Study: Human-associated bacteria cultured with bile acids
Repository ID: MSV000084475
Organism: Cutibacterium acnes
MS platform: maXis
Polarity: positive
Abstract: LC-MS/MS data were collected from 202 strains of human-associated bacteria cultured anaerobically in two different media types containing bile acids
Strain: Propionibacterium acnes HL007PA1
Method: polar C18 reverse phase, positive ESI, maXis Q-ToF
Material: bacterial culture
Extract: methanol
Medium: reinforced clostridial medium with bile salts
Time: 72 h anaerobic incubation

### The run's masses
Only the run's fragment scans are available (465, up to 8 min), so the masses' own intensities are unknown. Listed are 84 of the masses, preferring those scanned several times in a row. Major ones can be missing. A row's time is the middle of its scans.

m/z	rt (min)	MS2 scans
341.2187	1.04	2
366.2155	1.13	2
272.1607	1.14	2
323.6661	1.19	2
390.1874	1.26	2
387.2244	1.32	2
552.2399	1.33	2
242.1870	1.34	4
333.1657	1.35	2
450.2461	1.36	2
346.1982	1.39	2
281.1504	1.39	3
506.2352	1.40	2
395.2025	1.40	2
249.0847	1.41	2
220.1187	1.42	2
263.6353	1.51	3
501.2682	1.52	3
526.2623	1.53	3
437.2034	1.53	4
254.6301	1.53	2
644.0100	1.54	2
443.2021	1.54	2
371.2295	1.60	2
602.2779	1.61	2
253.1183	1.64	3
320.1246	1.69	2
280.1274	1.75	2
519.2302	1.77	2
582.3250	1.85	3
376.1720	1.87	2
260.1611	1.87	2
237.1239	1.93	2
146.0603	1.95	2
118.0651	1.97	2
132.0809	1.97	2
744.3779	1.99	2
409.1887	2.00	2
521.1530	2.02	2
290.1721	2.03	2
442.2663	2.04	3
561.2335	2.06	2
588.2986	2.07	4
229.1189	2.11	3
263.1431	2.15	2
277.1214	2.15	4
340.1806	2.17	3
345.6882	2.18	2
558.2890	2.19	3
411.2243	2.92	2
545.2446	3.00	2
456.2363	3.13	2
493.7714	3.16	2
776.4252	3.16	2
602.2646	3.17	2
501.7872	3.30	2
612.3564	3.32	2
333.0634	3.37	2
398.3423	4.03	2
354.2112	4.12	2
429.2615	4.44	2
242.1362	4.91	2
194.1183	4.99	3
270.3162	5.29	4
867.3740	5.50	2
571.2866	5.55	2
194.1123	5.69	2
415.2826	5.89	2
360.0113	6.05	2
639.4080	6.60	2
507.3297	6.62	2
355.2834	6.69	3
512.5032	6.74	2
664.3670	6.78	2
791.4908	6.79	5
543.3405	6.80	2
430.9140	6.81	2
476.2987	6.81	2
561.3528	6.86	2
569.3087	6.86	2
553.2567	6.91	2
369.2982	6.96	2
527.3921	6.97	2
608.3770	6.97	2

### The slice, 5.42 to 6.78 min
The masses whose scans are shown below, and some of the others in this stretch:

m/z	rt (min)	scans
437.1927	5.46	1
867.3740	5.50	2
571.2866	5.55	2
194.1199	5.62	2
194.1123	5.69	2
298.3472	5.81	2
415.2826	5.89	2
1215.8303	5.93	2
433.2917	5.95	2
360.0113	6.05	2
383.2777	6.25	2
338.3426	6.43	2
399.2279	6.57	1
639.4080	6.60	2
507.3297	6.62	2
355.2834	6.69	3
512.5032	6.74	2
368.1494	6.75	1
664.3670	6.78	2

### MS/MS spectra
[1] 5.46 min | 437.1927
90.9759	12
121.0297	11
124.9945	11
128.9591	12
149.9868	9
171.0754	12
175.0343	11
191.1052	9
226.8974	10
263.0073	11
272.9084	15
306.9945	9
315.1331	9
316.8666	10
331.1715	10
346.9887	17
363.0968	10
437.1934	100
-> Best ion formula, uncertain: C24H30NaO6+. This scan alone may not settle the call.

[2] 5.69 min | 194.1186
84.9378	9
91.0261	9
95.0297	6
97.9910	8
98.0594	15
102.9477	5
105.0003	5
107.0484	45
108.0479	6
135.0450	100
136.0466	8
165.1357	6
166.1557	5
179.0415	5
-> Ion formula C11H16NO2+; adduct and structure open. This scan alone may not settle the call. (p = 0.96).
Assigned peaks: 98.0594 C5H8NO+ loss of C6H8O | 107.0484 C7H7O+ loss of C4H9NO | 135.0450 C8H7O2+ loss of C3H9N

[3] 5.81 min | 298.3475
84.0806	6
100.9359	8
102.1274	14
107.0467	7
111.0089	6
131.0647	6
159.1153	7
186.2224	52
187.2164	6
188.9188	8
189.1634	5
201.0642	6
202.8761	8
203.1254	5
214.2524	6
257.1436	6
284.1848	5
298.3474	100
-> Ion formula C20H44N+; adduct and structure open.

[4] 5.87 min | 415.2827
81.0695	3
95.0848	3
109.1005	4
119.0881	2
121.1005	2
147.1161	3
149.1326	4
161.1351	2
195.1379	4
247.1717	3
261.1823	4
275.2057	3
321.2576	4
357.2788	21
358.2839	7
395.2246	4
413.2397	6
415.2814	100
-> Ion formula C24H40NaO4+; adduct and structure open. (p = 1.00). Class: Steroids and steroid derivatives.
Assigned peaks: 81.0695 C6H9+ | 95.0848 C7H11+ | 109.1005 C8H13+ | 121.1005 C9H13+ | 147.1161 C11H15+ | 149.1326 C11H17+ | 195.1379 C12H19O2+ | 261.1823 C15H26NaO2+ loss of C9H14O2 | 415.2814 C24H40NaO4+ precursor

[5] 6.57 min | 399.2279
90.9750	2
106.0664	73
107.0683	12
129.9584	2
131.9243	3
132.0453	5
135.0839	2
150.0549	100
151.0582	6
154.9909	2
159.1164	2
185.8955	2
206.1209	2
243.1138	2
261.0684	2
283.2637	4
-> Best ion formula, uncertain: C23H31N2O4+. Another ion of the same compound would help confirm this. (p = 0.75).
Assigned peaks: 132.0453 C8H6NO+ | 150.0549 C8H8NO2+

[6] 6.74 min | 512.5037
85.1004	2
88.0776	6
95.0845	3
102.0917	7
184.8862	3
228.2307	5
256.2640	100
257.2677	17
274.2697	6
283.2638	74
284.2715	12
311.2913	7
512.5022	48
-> Ion formula C32H66NO3+; adduct and structure open. (p = 0.99).
Assigned peaks: 102.0917 C5H12NO+ | 256.2640 C16H34NO+ | 283.2638 C18H35O2+ | 512.5022 C32H66NO3+ precursor

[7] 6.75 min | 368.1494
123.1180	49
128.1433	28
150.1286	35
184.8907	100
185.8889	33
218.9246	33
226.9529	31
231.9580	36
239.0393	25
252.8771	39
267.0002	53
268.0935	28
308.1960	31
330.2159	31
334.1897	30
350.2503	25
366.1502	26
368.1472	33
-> Small ions: 150.1286 C10H16N+, 128.1433 C8H18N+. Formula: undetermined. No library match.

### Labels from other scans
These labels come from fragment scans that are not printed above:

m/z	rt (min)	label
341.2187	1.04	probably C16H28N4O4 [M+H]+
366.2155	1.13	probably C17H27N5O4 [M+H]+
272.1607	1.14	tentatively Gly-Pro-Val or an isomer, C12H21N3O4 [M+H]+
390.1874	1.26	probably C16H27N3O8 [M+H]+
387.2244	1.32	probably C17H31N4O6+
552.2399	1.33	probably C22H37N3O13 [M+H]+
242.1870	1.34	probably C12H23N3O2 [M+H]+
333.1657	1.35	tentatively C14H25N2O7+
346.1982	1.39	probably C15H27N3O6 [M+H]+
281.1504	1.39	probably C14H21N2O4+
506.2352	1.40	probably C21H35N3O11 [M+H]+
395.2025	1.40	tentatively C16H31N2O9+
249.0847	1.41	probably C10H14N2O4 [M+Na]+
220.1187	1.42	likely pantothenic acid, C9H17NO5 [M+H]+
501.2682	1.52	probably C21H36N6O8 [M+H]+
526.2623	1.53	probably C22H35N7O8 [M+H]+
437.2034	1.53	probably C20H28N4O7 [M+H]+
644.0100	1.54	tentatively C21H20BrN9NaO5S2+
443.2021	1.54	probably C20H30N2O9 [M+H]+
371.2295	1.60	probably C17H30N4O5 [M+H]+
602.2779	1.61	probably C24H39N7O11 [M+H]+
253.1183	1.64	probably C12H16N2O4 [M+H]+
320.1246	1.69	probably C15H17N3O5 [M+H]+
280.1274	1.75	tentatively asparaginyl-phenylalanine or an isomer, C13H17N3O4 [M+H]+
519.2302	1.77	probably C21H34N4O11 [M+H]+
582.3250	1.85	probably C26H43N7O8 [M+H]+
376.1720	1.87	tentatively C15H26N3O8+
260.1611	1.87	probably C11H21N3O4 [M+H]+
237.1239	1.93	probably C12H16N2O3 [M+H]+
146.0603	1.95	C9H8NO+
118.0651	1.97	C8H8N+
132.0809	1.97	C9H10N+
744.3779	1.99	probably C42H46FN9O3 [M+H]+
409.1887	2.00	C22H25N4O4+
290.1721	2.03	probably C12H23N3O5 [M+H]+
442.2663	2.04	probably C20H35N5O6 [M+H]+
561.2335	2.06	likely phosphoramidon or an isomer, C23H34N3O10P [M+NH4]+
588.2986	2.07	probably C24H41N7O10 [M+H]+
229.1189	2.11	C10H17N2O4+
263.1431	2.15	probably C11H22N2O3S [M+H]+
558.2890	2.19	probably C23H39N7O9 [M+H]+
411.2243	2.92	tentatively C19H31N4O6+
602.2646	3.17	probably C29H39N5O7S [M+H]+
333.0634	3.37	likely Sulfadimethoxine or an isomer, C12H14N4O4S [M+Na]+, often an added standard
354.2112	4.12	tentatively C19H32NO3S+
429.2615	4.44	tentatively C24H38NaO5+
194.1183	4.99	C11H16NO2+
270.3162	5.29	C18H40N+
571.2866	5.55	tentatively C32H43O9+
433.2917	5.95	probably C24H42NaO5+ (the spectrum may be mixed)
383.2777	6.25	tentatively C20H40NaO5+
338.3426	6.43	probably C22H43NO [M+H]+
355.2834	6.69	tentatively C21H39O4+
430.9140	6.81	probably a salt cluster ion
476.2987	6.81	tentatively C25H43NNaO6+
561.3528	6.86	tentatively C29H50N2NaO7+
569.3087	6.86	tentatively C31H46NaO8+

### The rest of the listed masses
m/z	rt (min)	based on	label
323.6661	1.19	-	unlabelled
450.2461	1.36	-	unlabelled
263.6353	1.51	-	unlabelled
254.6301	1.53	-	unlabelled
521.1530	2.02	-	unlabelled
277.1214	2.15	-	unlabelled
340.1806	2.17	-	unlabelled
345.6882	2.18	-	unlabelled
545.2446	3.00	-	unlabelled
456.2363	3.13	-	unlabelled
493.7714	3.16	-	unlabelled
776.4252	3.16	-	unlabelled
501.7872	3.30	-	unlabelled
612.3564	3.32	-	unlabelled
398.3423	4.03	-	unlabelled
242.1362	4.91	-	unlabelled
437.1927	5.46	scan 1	tentatively C24H30NaO6+
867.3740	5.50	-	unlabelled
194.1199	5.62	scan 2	probably C11H16NO2+
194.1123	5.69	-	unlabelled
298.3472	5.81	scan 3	probably C20H44N+
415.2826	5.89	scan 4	C24H40NaO4+
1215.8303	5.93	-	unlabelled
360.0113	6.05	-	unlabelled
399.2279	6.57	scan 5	tentatively C23H31N2O4+
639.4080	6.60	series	probably a PEG-type polymer or detergent, one of a series with steps of C2H4O
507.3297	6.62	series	probably a PEG-type polymer or detergent, one of a series with steps of C2H4O
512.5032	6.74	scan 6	C32H66NO3+
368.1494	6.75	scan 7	unlabelled
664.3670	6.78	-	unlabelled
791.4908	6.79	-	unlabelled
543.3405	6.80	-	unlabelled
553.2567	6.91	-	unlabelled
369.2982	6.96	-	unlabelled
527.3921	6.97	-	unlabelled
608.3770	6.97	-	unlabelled